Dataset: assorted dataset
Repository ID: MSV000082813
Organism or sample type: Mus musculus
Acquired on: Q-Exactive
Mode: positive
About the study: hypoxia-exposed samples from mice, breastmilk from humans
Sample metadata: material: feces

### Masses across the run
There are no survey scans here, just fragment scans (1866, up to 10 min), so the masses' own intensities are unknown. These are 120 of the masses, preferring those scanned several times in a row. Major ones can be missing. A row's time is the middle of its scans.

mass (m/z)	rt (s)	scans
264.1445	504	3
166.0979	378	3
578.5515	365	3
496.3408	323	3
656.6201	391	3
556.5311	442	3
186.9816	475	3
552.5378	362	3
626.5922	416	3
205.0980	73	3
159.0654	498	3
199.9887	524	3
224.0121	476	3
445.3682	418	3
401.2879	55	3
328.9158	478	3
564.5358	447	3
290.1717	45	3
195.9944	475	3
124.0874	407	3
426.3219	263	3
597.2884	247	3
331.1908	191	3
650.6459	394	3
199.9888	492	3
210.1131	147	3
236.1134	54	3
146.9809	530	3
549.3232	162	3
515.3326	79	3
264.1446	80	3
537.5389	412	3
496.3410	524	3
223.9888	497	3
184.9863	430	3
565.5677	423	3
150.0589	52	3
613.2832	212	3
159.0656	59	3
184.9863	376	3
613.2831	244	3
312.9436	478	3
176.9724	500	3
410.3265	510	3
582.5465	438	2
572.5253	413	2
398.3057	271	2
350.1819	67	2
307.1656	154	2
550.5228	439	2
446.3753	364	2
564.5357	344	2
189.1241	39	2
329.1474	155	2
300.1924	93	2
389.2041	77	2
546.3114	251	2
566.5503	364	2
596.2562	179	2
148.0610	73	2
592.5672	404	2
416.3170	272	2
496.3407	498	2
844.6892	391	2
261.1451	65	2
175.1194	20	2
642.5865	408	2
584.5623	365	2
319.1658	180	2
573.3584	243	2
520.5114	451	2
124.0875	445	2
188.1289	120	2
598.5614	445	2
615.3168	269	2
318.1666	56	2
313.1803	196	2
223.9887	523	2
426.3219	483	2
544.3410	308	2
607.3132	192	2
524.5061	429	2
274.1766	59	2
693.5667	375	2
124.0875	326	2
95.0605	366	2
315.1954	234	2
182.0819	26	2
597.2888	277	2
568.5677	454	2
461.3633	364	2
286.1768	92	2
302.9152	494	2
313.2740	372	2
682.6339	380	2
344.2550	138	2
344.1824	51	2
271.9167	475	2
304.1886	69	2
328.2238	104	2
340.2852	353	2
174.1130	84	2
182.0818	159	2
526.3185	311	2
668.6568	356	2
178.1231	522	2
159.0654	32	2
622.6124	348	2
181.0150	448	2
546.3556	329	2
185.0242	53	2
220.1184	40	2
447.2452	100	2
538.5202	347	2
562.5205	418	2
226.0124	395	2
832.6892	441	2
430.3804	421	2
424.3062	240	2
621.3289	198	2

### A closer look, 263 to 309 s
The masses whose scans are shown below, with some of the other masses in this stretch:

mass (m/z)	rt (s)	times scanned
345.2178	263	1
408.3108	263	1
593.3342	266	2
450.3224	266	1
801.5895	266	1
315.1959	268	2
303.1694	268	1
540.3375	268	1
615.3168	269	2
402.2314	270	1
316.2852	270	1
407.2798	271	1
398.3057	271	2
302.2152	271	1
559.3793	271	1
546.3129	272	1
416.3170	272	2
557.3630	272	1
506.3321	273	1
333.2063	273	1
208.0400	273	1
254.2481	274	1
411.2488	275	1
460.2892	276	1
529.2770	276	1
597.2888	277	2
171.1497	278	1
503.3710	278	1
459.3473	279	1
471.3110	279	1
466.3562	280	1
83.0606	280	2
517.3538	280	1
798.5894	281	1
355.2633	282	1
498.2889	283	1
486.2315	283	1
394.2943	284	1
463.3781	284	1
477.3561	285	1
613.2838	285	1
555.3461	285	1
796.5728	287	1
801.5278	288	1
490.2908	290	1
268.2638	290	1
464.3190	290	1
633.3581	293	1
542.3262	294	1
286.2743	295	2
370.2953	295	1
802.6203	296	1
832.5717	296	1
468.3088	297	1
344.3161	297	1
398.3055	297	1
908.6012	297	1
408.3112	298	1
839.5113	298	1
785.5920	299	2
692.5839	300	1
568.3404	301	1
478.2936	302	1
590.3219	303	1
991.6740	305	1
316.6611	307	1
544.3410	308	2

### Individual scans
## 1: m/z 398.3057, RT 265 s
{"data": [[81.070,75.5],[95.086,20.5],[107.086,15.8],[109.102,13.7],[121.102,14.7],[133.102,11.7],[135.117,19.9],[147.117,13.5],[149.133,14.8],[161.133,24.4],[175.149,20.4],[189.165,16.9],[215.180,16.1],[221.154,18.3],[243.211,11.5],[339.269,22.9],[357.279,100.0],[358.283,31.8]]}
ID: Tentative composition C26H40NO2+.
Possible structures for C26H43NO4 [M+H-2H2O]+ (probability): CC(=O)NC1CC2CC(O)CCC2(C)C2CCC3(C)C(C(C)CCC(=O)O)CCC3C12, p=10%; CC(=O)NC1CCC2(C)C(C1)CC(O)C1C2CCC2(C)C(C(C)CCC(=O)O)CCC12 (in silico), p=7%; not listed, p=83%
Peak assignments: 357.279 = C24H37O2+ loss of C2H3N; 339.269 = C24H35O+ loss of C2H5NO; 243.211 = C18H27+; 221.154 = C14H21O2+; 215.180 = C16H23+; 189.165 = C14H21+; 175.149 = C13H19+; 161.133 = C12H17+; 149.133 = C11H17+; 147.117 = C11H15+; 135.117 = C10H15+; 133.102 = C10H13+; 121.102 = C9H13+; 109.102 = C8H13+; 107.086 = C8H11+; 95.086 = C7H11+; 81.070 = C6H9+

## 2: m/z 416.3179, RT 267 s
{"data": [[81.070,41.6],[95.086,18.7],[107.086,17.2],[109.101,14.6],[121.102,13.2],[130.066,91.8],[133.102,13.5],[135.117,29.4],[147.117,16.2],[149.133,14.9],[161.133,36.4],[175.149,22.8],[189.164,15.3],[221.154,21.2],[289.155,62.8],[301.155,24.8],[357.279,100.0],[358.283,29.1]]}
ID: Composition C26H42NO3+; not identified further.
Peak assignments: 357.279 = C24H37O2+ loss of C2H5NO; 221.154 = C14H21O2+; 189.164 = C14H21+; 175.149 = C13H19+; 161.133 = C12H17+; 149.133 = C11H17+; 147.117 = C11H15+; 135.117 = C10H15+; 133.102 = C10H13+; 130.066 = C9H8N+; 121.102 = C9H13+; 109.101 = C8H13+; 107.086 = C8H11+; 95.086 = C7H11+; 81.070 = C6H9+

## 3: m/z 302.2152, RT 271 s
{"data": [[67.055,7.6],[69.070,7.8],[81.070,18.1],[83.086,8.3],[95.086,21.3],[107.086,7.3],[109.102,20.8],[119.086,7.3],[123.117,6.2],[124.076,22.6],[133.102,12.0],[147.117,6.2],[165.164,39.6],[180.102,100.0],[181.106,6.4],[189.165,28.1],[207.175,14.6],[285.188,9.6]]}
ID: Tentative composition C16H32NO2S+. A better scan would help confirm this.
Peak assignments: 285.188 = C16H29O2S+ loss of NH3; 207.175 = C14H23O+; 189.165 = C14H21+; 165.164 = C12H21+; 147.117 = C11H15+; 133.102 = C10H13+; 124.076 = C7H10NO+; 123.117 = C9H15+; 119.086 = C9H11+; 109.102 = C8H13+; 107.086 = C8H11+; 95.086 = C7H11+; 83.086 = C6H11+; 81.070 = C6H9+; 69.070 = C5H9+; 67.055 = C5H7+

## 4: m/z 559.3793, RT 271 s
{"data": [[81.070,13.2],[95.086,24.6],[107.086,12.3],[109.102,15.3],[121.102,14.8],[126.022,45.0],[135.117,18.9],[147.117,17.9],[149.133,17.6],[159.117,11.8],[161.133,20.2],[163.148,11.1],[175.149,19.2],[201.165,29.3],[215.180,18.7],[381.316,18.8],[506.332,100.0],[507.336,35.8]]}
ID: Likely formula C29H51NO6S ([M+NH4]+, ion C29H55N2O6S+).
Possible structures for C29H51NO6S [M+NH4]+ (probability): 3alpha,7alpha-dihydroxy-5beta-cholestan-26-oyl taurine, CC(CCCC(C)C1CCC2C3C(O)CC4CC(O)CCC4(C)C3CCC12C)C(=O)NCCS(=O)(=O)O, p=20%; not listed, p=80%
Peak assignments: 506.332 = C29H48NO4S+ loss of 2 H2O + NH3; 381.316 = C27H41O+; 215.180 = C16H23+; 201.165 = C15H21+; 175.149 = C13H19+; 163.148 = C12H19+; 161.133 = C12H17+; 159.117 = C12H15+; 149.133 = C11H17+; 147.117 = C11H15+; 135.117 = C10H15+; 126.022 = C2H8NO3S+; 121.102 = C9H13+; 109.102 = C8H13+; 107.086 = C8H11+; 95.086 = C7H11+; 81.070 = C6H9+

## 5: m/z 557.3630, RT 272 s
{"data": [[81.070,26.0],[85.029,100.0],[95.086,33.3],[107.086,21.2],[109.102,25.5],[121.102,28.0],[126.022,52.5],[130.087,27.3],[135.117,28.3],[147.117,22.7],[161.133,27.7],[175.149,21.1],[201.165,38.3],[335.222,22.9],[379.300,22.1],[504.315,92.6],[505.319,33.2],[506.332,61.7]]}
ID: Likely formula C29H49NO6S ([M+NH4]+, ion C29H53N2O6S+).
Peak assignments: 504.315 = C29H46NO4S+ loss of 2 H2O + NH3; 335.222 = C20H31O4+; 201.165 = C15H21+; 175.149 = C13H19+; 161.133 = C12H17+; 147.117 = C11H15+; 135.117 = C10H15+; 130.087 = C6H12NO2+; 126.022 = C2H8NO3S+; 121.102 = C9H13+; 109.102 = C8H13+; 107.086 = C8H11+; 95.086 = C7H11+; 85.029 = C4H5O2+; 81.070 = C6H9+

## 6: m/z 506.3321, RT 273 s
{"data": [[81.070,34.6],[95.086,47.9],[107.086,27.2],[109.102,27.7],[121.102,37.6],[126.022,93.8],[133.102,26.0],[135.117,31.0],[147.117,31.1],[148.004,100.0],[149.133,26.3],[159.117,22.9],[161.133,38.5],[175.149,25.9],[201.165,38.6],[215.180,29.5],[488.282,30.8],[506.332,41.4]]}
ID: Elutes with scan 4, and together they fit one molecule, C29H51NO6S, as [M+NH4]+ there and [M+H-2H2O]+ here. So this ion is probably C29H48NO4S+.
Possible structures for C29H51NO6S [M+H-2H2O]+ (probability): 3alpha,7alpha-dihydroxy-5beta-cholestan-26-oyl taurine, CC(CCCC(C)C1CCC2C3C(O)CC4CC(O)CCC4(C)C3CCC12C)C(=O)NCCS(=O)(=O)O, p=31%; not listed, p=69%
Peak assignments: 506.332 = C29H48NO4S+ precursor; 215.180 = C16H23+; 201.165 = C15H21+; 175.149 = C13H19+; 161.133 = C12H17+; 159.117 = C12H15+; 149.133 = C11H17+; 147.117 = C11H15+; 135.117 = C10H15+; 133.102 = C10H13+; 126.022 = C2H8NO3S+; 121.102 = C9H13+; 109.102 = C8H13+; 107.086 = C8H11+; 95.086 = C7H11+; 81.070 = C6H9+

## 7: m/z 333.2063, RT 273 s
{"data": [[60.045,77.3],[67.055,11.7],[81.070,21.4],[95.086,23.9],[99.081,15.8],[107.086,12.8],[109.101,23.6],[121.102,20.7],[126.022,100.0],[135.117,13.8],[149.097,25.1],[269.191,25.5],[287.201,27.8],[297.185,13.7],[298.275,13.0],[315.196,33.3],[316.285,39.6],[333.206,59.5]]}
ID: Composition C20H29O4+; not identified further.
Possible structures for C20H28O4 [M+H]+ (probability): Gibberellin A12, C=C1CC23CC1CCC2C1(C)CCCC(C)(C(=O)O)C1C3C(=O)O, p=7%; C=C1C(=O)C23CCC4C(C)(C(=O)O)CCCC4(C)C2CCC1(O)C3, p=4%; not listed, p=89%
Peak assignments: 333.206 = C20H29O4+ precursor; 315.196 = C20H27O3+ loss of H2O; 297.185 = C20H25O2+ loss of 2 H2O; 287.201 = C19H27O2+ loss of CH2O2; 269.191 = C19H25O+ loss of CH2O2 + H2O; 149.097 = C10H13O+; 135.117 = C10H15+; 121.102 = C9H13+; 109.101 = C8H13+; 107.086 = C8H11+; 99.081 = C6H11O+; 95.086 = C7H11+; 81.070 = C6H9+; 67.055 = C5H7+

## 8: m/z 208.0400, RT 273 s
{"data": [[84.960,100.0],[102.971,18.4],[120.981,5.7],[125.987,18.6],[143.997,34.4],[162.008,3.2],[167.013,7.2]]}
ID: Probably not a sample metabolite as such: calcium adduct ion, CaC7H10N3O2+.

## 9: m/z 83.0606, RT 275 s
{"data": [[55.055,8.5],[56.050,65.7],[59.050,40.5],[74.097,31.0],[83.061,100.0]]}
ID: Tentatively Fomepizole, Cc1cn[nH]c1 (C4H6N2, [M+H]+).

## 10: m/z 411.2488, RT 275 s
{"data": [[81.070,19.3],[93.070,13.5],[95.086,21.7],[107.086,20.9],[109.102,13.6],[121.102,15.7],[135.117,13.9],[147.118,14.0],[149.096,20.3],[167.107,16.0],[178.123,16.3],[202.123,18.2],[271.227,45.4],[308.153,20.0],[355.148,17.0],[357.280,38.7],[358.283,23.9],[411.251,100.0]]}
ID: Small ions: 147.118 C11H15+, 135.117 C10H15+, 121.102 C9H13+, 109.102 C8H13+, 107.086 C8H11+, 95.086 C7H11+, 93.070 C7H9+, 81.070 C6H9+.

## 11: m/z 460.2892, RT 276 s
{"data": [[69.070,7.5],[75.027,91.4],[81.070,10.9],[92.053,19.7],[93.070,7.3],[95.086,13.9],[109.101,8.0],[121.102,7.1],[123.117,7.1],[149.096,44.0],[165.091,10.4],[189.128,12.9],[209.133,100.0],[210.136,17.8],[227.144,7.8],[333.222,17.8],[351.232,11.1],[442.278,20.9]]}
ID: Losses from the precursor: H2O to 442.278. Tentative formulas, best first: C27H42NO3S+ 0.81. If C27H42NO3S+: fragment formulas: 442.278 C27H40NO2S+, 351.232 C24H31O2+, 333.222 C24H29O+, 227.144 C16H19O+, 209.133 C16H17+, 189.128 C13H17O+, 165.091 C10H13O2+, 149.096 C10H13O+, 123.117 C9H15+, 121.102 C9H13+, 109.101 C8H13+, 95.086 C7H11+, 93.070 C7H9+, 92.053 C3H10NS+, 81.070 C6H9+, 75.027 C3H7S+, 69.070 C5H9+.

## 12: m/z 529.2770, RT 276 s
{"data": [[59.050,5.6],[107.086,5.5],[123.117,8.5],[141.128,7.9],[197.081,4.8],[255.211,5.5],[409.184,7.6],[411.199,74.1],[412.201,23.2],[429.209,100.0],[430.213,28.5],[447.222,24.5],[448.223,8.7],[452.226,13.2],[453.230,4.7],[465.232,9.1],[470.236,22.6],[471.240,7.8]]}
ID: Small ions: 141.128 C9H17O+, 123.117 C9H15+, 107.086 C8H11+, 59.050 C3H7O+.

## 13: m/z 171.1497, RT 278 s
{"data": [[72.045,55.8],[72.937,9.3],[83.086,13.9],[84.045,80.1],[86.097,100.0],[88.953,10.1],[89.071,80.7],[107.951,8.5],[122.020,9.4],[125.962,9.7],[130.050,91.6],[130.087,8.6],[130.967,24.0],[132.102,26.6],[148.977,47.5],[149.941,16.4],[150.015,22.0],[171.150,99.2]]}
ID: Tentative composition C9H19N2O+.
Possible structures for C9H18N2O [M+H]+ (probability): 3-Cyclohexyl-1,1-dimethylurea, CN(C)C(=O)NC1CCCCC1, p=38%; not listed, p=62%
Peak assignments: 171.150 = C9H19N2O+ precursor; 89.071 = C3H9N2O+ loss of C6H10; 86.097 = C5H12N+ loss of C4H7NO; 84.045 = C4H6NO+ loss of C5H13N; 83.086 = C6H11+ loss of C3H8N2O; 72.045 = C3H6NO+ loss of C6H13N

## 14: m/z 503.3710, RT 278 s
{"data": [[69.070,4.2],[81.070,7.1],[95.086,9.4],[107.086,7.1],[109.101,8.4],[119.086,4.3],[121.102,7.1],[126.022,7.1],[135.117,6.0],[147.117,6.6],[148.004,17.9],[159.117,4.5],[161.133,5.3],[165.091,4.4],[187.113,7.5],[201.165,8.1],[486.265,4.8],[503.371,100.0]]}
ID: Small ions: 161.133 C12H17+, 159.117 C12H15+, 147.117 C11H15+, 135.117 C10H15+, 121.102 C9H13+, 119.086 C9H11+, 109.101 C8H13+, 107.086 C8H11+, 95.086 C7H11+, 81.070 C6H9+, 69.070 C5H9+.

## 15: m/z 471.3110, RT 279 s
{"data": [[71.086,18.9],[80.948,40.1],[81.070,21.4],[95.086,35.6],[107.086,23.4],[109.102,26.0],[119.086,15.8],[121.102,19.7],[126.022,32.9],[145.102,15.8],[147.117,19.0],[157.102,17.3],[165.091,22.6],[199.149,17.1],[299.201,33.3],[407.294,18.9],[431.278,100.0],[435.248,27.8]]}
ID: Tentative composition C29H43O5+.
Peak assignments: 407.294 = C28H39O2+ loss of CH2O2 + H2O; 299.201 = C20H27O2+; 199.149 = C15H19+; 165.091 = C10H13O2+; 157.102 = C12H13+; 147.117 = C11H15+; 145.102 = C11H13+; 121.102 = C9H13+; 119.086 = C9H11+; 109.102 = C8H13+; 107.086 = C8H11+; 95.086 = C7H11+; 81.070 = C6H9+; 71.086 = C5H11+

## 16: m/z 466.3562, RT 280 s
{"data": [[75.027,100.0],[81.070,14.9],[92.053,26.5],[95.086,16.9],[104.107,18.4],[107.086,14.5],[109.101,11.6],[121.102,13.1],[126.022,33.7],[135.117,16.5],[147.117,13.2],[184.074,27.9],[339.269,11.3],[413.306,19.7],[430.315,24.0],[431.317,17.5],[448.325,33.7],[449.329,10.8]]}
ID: Small ions: 147.117 C11H15+, 135.117 C10H15+, 121.102 C9H13+, 109.101 C8H13+, 107.086 C8H11+, 104.107 C5H14NO+, 95.086 C7H11+, 81.070 C6H9+. Often a marker: 104.107 (choline); isomers are possible. Tentative formulas, best first: C24H52NO5S+ 0.22.

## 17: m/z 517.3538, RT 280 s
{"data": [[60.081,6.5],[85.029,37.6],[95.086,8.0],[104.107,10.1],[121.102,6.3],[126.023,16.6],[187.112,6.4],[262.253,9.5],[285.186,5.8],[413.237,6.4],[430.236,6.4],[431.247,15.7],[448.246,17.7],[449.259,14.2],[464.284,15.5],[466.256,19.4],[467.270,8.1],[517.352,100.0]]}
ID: Small ions: 121.102 C9H13+, 104.107 C5H14NO+, 95.086 C7H11+, 85.029 C4H5O2+, 60.081 C3H10N+. Often a marker: 104.107 (choline), 85.029 (the acylcarnitine marker); isomers are possible.

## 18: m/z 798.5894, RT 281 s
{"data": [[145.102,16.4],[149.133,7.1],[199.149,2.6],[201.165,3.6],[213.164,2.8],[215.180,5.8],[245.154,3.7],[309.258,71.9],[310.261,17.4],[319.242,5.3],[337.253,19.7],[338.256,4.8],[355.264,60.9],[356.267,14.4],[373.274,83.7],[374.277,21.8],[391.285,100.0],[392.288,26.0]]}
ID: Likely 12-Ketolithocholic acid, CC(CCC(=O)O)C1CCC2C3CCC4CC(O)CCC4(C)C3CC(=O)C12C or a close isomer (C24H38O4, [2M+NH4]+). Another ion of the same compound would help confirm this.
Peak assignments: 391.285 = C24H39O4+; 373.274 = C24H37O3+; 355.264 = C24H35O2+; 337.253 = C24H33O+; 319.242 = C24H31+; 309.258 = C23H33+; 215.180 = C16H23+; 149.133 = C11H17+; 145.102 = C11H13+

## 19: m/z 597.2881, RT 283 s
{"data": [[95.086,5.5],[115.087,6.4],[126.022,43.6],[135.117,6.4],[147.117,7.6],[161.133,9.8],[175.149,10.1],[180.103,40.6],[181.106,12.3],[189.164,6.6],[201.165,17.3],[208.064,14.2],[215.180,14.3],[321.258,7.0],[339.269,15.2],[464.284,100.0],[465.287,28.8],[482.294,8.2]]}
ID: Likely Taurochenodeoxycholic acid 3-sulfate, CC(CCC(=O)NCCS(=O)(=O)O)C1CCC2C3C(O)CC4CC(OS(=O)(=O)O)CCC4(C)C3CCC12C or a close isomer (C26H45NO9S2, [M+NH4]+). Likely class: Steroids and steroid derivatives.
Possible structures for C26H45NO9S2 [M+NH4]+ (probability): Taurochenodeoxycholic acid 3-sulfate, CC(CCC(=O)NCCS(=O)(=O)O)C1CCC2C3C(O)CC4CC(OS(=O)(=O)O)CCC4(C)C3CCC12C, p=38%; Taurochenodeoxycholic acid 7-sulfate, CC(CCC(=O)NCCS(=O)(=O)O)C1CCC2C3C(OS(=O)(=O)O)CC4CC(O)CCC4(C)C3CCC12C, p=12%; taurodeoxycholic acid 3-sulfate, CC(CCC(=O)NCCS(=O)(=O)O)C1CCC2C3CCC4CC(OS(=O)(=O)O)CCC4(C)C3CC(O)C12C, p=9%; not listed, p=41%
Peak assignments: 339.269 = C24H35O+; 215.180 = C16H23+; 208.064 = C7H14NO4S+; 201.165 = C15H21+; 189.164 = C14H21+; 180.103 = C10H14NO2+; 175.149 = C13H19+; 161.133 = C12H17+; 147.117 = C11H15+; 135.117 = C10H15+; 126.022 = C2H8NO3S+; 115.087 = C5H11N2O+; 95.086 = C7H11+

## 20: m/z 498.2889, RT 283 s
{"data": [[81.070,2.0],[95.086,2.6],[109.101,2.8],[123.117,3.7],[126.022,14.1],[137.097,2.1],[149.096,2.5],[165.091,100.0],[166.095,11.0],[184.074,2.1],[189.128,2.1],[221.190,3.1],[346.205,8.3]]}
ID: Likely formula C26H43NO6S ([M+H]+, ion C26H44NO6S+).
Possible structures for C26H43NO6S [M+H]+ (probability): Cc1c(C)c2c(c(C)c1O)CCC(C)(CCCC(C)CCCC(C)C(=O)NCCS(=O)(=O)O)O2 (in silico), p=16%; not listed, p=84%
Peak assignments: 346.205 = C17H32NO4S+; 165.091 = C10H13O2+; 126.022 = C2H8NO3S+

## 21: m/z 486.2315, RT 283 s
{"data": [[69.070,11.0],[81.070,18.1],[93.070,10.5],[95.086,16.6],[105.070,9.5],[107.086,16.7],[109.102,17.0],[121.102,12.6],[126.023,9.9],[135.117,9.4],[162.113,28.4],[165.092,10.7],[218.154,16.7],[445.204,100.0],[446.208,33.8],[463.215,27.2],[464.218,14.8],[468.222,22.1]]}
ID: Losses from the precursor: H2O to 468.222. Small ions: 135.117 C10H15+, 121.102 C9H13+, 109.102 C8H13+, 107.086 C8H11+, 105.070 C8H9+, 95.086 C7H11+, 93.070 C7H9+, 81.070 C6H9+, 69.070 C5H9+.

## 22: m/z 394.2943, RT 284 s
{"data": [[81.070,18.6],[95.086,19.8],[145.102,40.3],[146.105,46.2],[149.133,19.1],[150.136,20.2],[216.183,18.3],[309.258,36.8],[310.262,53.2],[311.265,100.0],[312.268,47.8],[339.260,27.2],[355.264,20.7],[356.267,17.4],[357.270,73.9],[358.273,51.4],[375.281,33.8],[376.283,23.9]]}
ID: Losses from the precursor: H2O to 376.283, 2 H2O to 358.273. Small ions: 149.133 C11H17+, 145.102 C11H13+, 95.086 C7H11+, 81.070 C6H9+.

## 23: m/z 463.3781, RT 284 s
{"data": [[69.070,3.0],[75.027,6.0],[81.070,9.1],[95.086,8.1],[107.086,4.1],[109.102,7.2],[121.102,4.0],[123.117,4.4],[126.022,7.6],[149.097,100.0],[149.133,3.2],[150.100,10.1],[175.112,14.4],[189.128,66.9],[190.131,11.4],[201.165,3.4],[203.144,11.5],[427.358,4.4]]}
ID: Likely formula C29H50O4 ([M+H]+, ion C29H51O4+).
Peak assignments: 427.358 = C29H47O2+ loss of 2 H2O; 203.144 = C14H19O+; 189.128 = C13H17O+; 175.112 = C12H15O+; 149.097 = C10H13O+; 123.117 = C9H15+; 109.102 = C8H13+; 107.086 = C8H11+; 95.086 = C7H11+; 81.070 = C6H9+

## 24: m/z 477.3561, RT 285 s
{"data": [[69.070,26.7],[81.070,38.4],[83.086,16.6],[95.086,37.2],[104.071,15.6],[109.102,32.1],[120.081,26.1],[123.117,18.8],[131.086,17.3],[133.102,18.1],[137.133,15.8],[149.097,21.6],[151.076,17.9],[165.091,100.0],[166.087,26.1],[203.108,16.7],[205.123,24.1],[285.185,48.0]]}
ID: Small ions: 149.097 C10H13O+, 137.133 C10H17+, 133.102 C10H13+, 131.086 C10H11+, 123.117 C9H15+, 120.081 C8H10N+, 109.102 C8H13+, 104.071 C4H10NO2+, 95.086 C7H11+, 83.086 C6H11+, 81.070 C6H9+, 69.070 C5H9+. Often a marker: 120.081 (phenylalanine immonium); isomers are possible.

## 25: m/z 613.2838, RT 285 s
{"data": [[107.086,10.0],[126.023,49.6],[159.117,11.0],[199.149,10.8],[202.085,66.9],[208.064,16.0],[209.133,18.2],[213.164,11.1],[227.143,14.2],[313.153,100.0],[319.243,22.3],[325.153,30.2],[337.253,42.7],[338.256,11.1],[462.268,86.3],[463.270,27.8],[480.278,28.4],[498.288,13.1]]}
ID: [M+NH4]+ of C26H45NO10S2; a weak lead is 3-Sulfocholyltaurine, CC(CCC(=O)NCCS(=O)(=O)O)C1CCC2C3C(O)CC4CC(OS(=O)(=O)O)CCC4(C)C3CC(O)C12C or something close to it.
Possible structures for C26H45NO10S2 [M+NH4]+ (probability): 3-Sulfocholyltaurine, CC(CCC(=O)NCCS(=O)(=O)O)C1CCC2C3C(O)CC4CC(OS(=O)(=O)O)CCC4(C)C3CC(O)C12C, p=16%; CC(CCC(=O)NCCS(=O)(=O)O)C1CCC2C3C(OS(=O)(=O)O)CC4CC(O)CCC4(C)C3CC(O)C12C, p=4%; not listed, p=80%
Peak assignments: 227.143 = C16H19O+; 213.164 = C16H21+; 208.064 = C7H14NO4S+; 199.149 = C15H19+; 159.117 = C12H15+; 126.023 = C2H8NO3S+; 107.086 = C8H11+

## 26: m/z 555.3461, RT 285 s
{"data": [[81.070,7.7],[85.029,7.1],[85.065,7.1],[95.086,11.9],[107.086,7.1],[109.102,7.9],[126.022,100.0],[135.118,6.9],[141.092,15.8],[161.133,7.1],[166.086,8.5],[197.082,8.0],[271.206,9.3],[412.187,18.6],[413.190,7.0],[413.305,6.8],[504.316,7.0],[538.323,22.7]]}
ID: Likely formula C29H47NO6S ([M+NH4]+, ion C29H51N2O6S+).
Peak assignments: 538.323 = C29H48NO6S+ loss of NH3; 413.305 = C27H41O3+; 271.206 = C19H27O+; 197.082 = C10H13O4+; 166.086 = C9H12NO2+; 161.133 = C12H17+; 141.092 = C8H13O2+; 135.118 = C10H15+; 126.022 = C2H8NO3S+; 109.102 = C8H13+; 107.086 = C8H11+; 95.086 = C7H11+; 85.065 = C5H9O+; 85.029 = C4H5O2+; 81.070 = C6H9+

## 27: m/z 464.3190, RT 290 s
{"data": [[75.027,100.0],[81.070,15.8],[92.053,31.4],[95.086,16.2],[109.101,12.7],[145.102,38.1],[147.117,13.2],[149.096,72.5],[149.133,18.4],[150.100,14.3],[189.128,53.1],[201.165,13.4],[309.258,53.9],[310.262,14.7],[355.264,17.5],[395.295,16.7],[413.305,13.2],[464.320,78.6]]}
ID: Likely formula C27H45NO3S ([M+H]+, ion C27H46NO3S+).
Possible structures for C27H45NO3S [M+H]+ (probability): CSCCNC(=O)CCC(C)C1CCC2C3CCC4CC(O)CCC4(C)C3CC(=O)C12C (in silico), p=22%; not listed, p=78%
Peak assignments: 464.320 = C27H46NO3S+ precursor; 413.305 = C27H41O3+; 395.295 = C27H39O2+; 355.264 = C24H35O2+; 309.258 = C23H33+; 201.165 = C15H21+; 189.128 = C13H17O+; 149.133 = C11H17+; 149.096 = C10H13O+; 147.117 = C11H15+; 145.102 = C11H13+; 109.101 = C8H13+; 95.086 = C7H11+; 92.053 = C3H10NS+; 81.070 = C6H9+; 75.027 = C3H7S+

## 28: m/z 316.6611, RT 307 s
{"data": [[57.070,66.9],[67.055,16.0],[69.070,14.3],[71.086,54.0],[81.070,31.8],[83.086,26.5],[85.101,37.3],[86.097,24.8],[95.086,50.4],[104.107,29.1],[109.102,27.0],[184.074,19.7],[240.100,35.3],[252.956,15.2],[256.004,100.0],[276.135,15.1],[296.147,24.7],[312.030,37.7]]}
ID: Small ions: 109.102 C8H13+, 104.107 C5H14NO+, 95.086 C7H11+, 86.097 C5H12N+, 85.101 C6H13+, 83.086 C6H11+, 81.070 C6H9+, 71.086 C5H11+, 69.070 C5H9+, 67.055 C5H7+, 57.070 C4H9+. Often a marker: 104.107 (choline); isomers are possible.

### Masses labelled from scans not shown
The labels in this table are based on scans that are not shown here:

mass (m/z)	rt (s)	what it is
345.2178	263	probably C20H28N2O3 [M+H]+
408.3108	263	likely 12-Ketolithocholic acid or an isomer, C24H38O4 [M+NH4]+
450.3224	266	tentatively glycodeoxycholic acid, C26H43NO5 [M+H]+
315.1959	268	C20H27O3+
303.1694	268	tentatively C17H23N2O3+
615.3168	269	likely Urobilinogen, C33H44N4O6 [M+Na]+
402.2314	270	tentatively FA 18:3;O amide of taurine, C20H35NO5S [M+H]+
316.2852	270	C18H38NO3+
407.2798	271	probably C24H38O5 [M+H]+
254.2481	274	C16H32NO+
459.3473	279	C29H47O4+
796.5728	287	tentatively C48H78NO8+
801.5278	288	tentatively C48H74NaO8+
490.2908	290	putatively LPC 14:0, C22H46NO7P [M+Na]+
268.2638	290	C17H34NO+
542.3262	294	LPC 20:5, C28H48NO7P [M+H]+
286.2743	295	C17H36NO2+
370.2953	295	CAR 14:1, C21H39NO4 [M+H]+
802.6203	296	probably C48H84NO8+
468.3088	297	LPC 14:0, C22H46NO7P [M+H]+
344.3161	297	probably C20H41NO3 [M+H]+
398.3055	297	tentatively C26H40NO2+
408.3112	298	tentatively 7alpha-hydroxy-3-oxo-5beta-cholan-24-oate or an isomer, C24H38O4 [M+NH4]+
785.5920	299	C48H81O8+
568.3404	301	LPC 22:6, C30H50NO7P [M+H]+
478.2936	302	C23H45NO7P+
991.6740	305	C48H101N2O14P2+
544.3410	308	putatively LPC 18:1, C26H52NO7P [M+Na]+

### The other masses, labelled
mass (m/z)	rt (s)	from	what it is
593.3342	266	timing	probably [M+H]+ of the molecule that gives 615.3168 (likely Urobilinogen)
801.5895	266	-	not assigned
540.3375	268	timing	probably [M+H]+ of the molecule that gives 557.3630 (C29H49NO6S)
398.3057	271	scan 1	tentatively C26H40NO2+
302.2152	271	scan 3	tentatively C16H32NO2S+
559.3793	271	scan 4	probably C29H51NO6S [M+NH4]+
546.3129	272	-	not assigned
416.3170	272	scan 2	C26H42NO3+
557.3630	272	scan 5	probably C29H49NO6S [M+NH4]+
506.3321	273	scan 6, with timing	probably [M+H-2H2O]+ of the molecule that gives 559.3793 (C29H51NO6S)
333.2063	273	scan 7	C20H29O4+
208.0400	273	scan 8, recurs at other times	probably a calcium adduct ion (perhaps background, or a peak's tail)
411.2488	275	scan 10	not assigned
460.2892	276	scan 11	not assigned
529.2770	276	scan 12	not assigned
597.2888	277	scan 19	likely Taurochenodeoxycholic acid 3-sulfate or an isomer, C26H45NO9S2 [M+NH4]+
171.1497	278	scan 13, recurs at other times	tentatively C9H19N2O+ (perhaps background, or a peak's tail)
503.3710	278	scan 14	not assigned
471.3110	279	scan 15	tentatively C29H43O5+
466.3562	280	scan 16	not assigned
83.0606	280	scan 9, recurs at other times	tentatively Fomepizole, C4H6N2 [M+H]+ (perhaps background, or a peak's tail)
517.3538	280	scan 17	not assigned
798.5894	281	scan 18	likely 12-Ketolithocholic acid or an isomer, C24H38O4 [2M+NH4]+
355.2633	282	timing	probably [M+H-2H2O]+ of the molecule that gives 798.5894 (likely 12-Ketolithocholic acid or an isomer)
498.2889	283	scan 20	probably C26H43NO6S [M+H]+
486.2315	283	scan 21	not assigned
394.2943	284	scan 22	not assigned
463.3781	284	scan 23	probably C29H50O4 [M+H]+
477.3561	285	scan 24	not assigned
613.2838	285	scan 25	tentatively 3-Sulfocholyltaurine or an isomer, C26H45NO10S2 [M+NH4]+
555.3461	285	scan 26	probably C29H47NO6S [M+NH4]+
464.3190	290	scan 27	probably C27H45NO3S [M+H]+
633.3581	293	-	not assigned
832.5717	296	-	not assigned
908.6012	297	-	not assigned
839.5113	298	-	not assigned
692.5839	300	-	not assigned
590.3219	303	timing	probably [M+Na]+ of the molecule that gives 568.3404 (LPC 22:6)
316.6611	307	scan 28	not assigned

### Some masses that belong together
- At 269 s, 2 masses probably come from one molecule, likely Urobilinogen (C33H44N4O6): 615.3168 [M+Na]+ and 593.3342 [M+H]+.
- At 271 s, 2 masses probably come from one molecule, C29H51NO6S: 559.3793 [M+NH4]+ and 506.3321 [M+H-2H2O]+.
- At 272 s, 2 masses probably come from one molecule, C29H49NO6S: 557.3630 [M+NH4]+ and 540.3375 [M+H]+.
- At 281 s, 2 masses probably come from one molecule, likely 12-Ketolithocholic acid or an isomer (C24H38O4): 798.5894 [2M+NH4]+ and 355.2633 [M+H-2H2O]+.
- At 301 s, 2 masses probably come from one molecule, LPC 22:6 (C30H50NO7P): 568.3404 [M+H]+ and 590.3219 [M+Na]+.